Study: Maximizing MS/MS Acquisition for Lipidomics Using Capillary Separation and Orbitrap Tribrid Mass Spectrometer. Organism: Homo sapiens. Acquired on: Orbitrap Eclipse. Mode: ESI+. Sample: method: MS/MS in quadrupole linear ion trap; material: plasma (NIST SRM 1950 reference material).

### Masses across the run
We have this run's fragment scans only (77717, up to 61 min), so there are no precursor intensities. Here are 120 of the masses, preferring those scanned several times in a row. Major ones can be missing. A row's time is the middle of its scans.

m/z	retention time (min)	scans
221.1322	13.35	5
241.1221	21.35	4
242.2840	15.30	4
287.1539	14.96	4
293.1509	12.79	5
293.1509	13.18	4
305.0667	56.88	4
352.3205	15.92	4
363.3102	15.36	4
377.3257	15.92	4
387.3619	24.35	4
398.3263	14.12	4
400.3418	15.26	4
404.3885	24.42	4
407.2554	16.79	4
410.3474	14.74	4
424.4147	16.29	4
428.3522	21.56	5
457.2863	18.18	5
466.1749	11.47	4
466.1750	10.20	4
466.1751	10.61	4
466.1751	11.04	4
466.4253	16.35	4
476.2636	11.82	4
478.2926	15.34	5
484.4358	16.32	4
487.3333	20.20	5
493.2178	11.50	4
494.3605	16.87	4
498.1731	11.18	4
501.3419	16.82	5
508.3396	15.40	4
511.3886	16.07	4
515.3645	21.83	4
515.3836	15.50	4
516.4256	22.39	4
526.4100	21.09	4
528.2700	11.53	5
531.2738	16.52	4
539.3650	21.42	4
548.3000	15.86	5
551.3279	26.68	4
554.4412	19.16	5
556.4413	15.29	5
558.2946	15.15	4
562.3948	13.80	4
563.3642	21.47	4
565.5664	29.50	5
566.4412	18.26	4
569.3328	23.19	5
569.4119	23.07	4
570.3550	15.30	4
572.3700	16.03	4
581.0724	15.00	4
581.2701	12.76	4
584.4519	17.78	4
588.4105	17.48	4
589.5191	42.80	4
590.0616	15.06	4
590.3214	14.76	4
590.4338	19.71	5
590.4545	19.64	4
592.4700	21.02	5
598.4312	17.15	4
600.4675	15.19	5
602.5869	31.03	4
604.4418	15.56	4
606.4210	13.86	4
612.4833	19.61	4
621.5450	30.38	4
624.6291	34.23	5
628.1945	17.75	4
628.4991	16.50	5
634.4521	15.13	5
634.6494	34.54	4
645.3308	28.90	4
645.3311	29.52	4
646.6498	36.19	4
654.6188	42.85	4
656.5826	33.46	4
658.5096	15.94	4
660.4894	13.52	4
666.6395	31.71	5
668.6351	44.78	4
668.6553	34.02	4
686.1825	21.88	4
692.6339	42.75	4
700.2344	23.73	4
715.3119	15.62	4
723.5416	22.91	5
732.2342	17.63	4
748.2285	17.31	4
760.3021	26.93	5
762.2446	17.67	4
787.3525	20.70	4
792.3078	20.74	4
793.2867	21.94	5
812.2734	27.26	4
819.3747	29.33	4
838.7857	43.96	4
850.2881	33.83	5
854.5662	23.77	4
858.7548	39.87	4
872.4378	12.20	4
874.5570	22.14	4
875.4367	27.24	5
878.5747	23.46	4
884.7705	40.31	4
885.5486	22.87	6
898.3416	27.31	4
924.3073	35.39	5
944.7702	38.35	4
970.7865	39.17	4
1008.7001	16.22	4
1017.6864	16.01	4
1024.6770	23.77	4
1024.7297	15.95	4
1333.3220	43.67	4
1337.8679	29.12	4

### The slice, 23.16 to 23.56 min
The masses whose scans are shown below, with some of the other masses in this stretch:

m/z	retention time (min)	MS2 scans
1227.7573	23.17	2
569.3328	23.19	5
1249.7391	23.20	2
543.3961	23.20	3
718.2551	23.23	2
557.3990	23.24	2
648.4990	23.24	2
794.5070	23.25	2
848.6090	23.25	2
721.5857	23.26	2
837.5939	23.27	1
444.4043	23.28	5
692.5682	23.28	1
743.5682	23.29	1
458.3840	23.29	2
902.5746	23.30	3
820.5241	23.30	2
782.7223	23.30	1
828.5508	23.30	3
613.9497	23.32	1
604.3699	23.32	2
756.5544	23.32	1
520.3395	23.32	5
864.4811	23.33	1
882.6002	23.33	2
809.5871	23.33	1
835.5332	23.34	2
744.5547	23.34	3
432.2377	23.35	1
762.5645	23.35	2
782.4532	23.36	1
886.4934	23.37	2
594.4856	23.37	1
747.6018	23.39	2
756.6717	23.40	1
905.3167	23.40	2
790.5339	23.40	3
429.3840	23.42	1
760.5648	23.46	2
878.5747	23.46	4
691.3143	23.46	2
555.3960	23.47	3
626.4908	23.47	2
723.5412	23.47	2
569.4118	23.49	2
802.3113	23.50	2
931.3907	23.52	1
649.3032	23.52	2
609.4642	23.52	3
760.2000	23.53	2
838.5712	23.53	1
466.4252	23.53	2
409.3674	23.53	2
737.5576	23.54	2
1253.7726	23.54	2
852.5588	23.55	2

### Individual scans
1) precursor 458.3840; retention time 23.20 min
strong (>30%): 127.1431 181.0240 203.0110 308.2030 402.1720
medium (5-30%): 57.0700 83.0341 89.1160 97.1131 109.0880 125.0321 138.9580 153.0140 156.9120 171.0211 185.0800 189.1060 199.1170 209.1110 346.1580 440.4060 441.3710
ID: No confident match or formula.

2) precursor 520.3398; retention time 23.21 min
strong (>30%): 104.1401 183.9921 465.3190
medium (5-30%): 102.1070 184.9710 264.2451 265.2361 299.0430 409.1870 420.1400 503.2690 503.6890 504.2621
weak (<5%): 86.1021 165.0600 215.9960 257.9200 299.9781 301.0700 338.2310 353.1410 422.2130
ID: Ion formula probably C26H51NO7P+.

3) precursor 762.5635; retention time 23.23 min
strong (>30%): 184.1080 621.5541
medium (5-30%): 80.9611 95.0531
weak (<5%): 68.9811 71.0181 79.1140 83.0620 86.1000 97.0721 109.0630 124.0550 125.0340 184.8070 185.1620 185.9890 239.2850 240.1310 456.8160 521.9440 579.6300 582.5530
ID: Tentatively the lipid PC 33:1;O (C41H81NO9P, [M]+). A better scan would help confirm this. Confidence 0.76.
Annotated peaks: 621.5541: C36H78O5P+

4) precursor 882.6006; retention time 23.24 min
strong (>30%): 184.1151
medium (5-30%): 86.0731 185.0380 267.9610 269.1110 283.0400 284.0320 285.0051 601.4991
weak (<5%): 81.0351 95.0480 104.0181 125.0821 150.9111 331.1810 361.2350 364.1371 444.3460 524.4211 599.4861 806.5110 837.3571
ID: Ion formula probably C52H85NO8P+. A better scan would help confirm this. Much of the strong signal is not assigned to this ion.

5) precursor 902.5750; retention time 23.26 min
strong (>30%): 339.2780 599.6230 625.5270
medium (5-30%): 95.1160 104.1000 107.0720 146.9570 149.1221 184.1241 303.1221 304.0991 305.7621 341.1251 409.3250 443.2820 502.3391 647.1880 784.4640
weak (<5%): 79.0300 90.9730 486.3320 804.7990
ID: Ion formula probably C47H85NO13P+. Confidence 0.80. Likely class: Glycerophospholipids.
Annotated peaks: 303.1221: C17H19O5+; 486.3320: C26H49NO5P+

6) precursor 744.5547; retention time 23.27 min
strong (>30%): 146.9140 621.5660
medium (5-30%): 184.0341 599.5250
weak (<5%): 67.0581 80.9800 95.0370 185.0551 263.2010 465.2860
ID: Ion formula probably C41H79NO8P+.

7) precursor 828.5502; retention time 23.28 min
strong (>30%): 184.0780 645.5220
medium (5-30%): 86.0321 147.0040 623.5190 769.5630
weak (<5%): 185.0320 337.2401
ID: Tentatively the lipid PC 38:6 (C46H80NO8P, [M+Na]+). A better scan would help confirm this. Confidence 0.58.

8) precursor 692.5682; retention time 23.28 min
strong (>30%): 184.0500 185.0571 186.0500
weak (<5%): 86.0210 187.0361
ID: Tentative formulas, best first: C37H79N3O6P+ 0.09.

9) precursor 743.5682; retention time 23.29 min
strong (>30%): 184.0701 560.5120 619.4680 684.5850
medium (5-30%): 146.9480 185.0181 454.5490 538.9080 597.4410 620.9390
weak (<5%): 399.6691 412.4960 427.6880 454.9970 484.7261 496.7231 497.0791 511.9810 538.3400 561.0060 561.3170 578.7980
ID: Tentatively the lipid SM 34:0;O3 (C39H81N2O7P, [M+Na]+). Another ion of the same compound would help confirm this. Confidence 0.69.
Annotated peaks: 146.9480: C3O5P+; 619.4680: C34H68O7P+

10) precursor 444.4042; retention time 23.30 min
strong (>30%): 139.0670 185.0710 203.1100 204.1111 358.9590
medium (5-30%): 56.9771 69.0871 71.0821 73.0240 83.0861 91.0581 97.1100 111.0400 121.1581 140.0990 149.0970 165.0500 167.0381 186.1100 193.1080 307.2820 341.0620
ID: Ion formula C26H54NO4+; adduct and structure open. A better scan would help confirm this. Much of the strong signal is not assigned to this ion.

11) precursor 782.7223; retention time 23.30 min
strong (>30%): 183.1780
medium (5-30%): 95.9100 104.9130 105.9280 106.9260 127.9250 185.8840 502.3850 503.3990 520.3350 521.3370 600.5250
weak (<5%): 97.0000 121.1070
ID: Ion formula probably C48H96NO6+. Much of the strong signal is not assigned to this ion.

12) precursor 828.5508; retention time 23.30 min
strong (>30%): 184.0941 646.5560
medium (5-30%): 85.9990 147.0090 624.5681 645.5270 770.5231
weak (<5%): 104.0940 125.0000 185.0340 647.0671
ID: Tentatively the lipid PC 38:6 (C46H80NO8P, [M+Na]+). A better scan would help confirm this. Confidence 0.54.
Annotated peaks: 85.9990: C4HNNa+; 184.0941: C7H15NNaO3+; 185.0340: C6H11NaO3P+; 770.5231: C46H75O7P+•

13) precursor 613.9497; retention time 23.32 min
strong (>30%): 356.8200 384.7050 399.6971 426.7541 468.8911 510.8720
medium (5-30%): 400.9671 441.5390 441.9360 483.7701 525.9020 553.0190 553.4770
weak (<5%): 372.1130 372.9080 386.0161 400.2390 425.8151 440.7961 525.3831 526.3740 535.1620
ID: Likely inorganic or metal-containing ion. Confidence 0.65.

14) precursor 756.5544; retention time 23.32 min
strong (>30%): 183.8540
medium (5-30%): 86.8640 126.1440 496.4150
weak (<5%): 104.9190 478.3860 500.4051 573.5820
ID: Ion formula probably C42H79NO8P+. Much of the strong signal is not assigned to this ion.

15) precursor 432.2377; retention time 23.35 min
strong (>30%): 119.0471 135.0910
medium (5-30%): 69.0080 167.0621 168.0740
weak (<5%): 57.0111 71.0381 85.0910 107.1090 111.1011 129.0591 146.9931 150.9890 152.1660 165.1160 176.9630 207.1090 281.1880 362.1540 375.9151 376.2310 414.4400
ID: No confident match or formula.

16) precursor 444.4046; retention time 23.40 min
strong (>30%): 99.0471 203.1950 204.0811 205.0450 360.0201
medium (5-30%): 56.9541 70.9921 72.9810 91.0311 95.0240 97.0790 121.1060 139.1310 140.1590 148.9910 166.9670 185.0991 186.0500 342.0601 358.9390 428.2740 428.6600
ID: Ion formula C26H54NO4+; adduct and structure open. A better scan would help confirm this. Much of the strong signal is not assigned to this ion.

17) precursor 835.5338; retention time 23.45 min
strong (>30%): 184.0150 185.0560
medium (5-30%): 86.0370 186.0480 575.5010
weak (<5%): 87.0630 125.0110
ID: Ion formula probably C43H80O13P+. Confidence 0.52.
Annotated peaks: 185.0560: C5H14O5P+; 575.5010: C37H67O4+

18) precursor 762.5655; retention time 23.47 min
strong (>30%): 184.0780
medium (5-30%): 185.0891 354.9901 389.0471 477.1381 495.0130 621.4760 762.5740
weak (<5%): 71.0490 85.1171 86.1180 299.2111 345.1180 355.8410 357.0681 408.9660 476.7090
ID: Ion formula probably C41H81NO9P+. Much of the strong signal is not assigned to this ion.

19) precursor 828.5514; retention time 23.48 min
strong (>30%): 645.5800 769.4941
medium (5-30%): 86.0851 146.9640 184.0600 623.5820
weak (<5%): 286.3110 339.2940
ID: Tentatively the lipid PC 38:6 (C46H80NO8P, [M+Na]+). A better scan would help confirm this. Confidence 0.62.
Annotated peaks: 184.0600: C8H10NO4+; 645.5800: C42H77O4+

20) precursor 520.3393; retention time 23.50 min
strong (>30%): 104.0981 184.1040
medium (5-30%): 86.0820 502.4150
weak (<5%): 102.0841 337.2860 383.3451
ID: Ion formula probably C26H51NO7P+. A better scan would help confirm this. Much of the strong signal is not assigned to this ion.

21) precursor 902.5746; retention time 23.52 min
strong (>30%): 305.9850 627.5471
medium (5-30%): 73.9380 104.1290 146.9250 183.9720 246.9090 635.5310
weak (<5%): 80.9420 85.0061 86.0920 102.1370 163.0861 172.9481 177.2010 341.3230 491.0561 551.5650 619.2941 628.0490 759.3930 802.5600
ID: Ion formula probably C47H85NO13P+. Another ion of the same compound would help confirm this. Confidence 0.75.
Annotated peaks: 305.9850: C5H9NO12P+; 802.5600: C43H81NO10P+

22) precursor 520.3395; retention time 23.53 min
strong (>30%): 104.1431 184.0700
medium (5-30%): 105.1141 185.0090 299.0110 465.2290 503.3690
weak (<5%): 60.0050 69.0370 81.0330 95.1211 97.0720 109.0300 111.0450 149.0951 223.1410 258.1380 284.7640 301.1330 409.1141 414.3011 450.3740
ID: Ion formula probably C26H51NO7P+.

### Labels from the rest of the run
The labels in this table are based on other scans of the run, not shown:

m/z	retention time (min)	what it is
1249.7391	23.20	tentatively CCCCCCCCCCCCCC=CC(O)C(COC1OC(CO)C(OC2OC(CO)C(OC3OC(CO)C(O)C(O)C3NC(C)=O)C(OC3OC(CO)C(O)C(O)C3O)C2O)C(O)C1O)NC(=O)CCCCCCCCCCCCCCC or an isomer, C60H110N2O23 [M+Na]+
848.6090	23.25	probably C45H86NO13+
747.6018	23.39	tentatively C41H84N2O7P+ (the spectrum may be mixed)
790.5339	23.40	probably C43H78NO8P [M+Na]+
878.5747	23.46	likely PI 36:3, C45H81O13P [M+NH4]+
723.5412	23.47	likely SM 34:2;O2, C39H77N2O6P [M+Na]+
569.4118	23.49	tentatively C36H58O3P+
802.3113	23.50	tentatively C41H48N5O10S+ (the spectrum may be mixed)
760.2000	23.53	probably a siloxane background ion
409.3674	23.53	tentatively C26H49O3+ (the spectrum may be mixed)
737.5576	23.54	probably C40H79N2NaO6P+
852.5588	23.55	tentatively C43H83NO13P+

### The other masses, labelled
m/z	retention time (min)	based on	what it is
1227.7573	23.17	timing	probably [M+H]+ of the molecule that gives 1249.7391 (C60H110N2O23)
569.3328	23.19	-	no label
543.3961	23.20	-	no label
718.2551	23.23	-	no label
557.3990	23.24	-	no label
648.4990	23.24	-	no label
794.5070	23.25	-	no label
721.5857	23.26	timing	probably [M+H]+ of the molecule that gives 743.5682 (tentatively SM 34:0;O3)
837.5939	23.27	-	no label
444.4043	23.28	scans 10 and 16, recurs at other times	probably C26H54NO4+ (the spectrum may be mixed) (perhaps background, or a peak's tail)
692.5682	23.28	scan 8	no label
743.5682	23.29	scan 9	tentatively SM 34:0;O3, C39H81N2O7P [M+Na]+
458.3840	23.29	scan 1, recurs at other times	no label (perhaps background, or a peak's tail)
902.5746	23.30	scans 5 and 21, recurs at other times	tentatively C47H85NO13P+ (perhaps background, or a peak's tail)
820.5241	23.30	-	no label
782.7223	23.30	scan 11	tentatively C48H96NO6+ (the spectrum may be mixed)
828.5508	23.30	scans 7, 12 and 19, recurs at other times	tentatively PC 38:6, C46H80NO8P [M+Na]+ (perhaps background, or a peak's tail)
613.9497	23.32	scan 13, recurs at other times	probably an inorganic or metal-containing ion (perhaps background, or a peak's tail)
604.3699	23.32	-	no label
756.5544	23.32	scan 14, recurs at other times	tentatively C42H79NO8P+ (the spectrum may be mixed) (perhaps background, or a peak's tail)
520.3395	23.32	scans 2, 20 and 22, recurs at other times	tentatively C26H51NO7P+ (perhaps background, or a peak's tail)
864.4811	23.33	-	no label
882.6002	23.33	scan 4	tentatively C52H85NO8P+ (the spectrum may be mixed)
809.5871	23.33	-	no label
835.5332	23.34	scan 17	tentatively C43H80O13P+
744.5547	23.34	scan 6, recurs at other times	tentatively C41H79NO8P+ (perhaps background, or a peak's tail)
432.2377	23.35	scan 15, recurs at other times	no label (perhaps background, or a peak's tail)
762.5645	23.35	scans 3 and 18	tentatively PC 33:1;O, C41H81NO9P [M]+
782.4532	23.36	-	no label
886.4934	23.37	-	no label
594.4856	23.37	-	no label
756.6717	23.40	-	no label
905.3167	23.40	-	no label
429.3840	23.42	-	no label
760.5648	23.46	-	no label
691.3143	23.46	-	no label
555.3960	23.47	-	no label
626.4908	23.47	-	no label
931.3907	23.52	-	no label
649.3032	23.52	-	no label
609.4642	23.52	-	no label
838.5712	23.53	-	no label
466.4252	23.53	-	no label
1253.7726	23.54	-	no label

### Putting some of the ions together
- At 23.20 min, 2 masses probably come from one molecule, tentatively CCCCCCCCCCCCCC=CC(O)C(COC1OC(CO)C(OC2OC(CO)C(OC3OC(CO)C(O)C(O)C3NC(C)=O)C(OC3OC(CO)C(O)C(O)C3O)C2O)C(O)C1O)NC(=O)CCCCCCCCCCCCCCC or an isomer (C60H110N2O23): 1249.7391 [M+Na]+ and 1227.7573 [M+H]+.
- At 23.29 min, 2 masses probably come from one molecule, tentatively SM 34:0;O3 (C39H81N2O7P): 743.5682 [M+Na]+ and 721.5857 [M+H]+.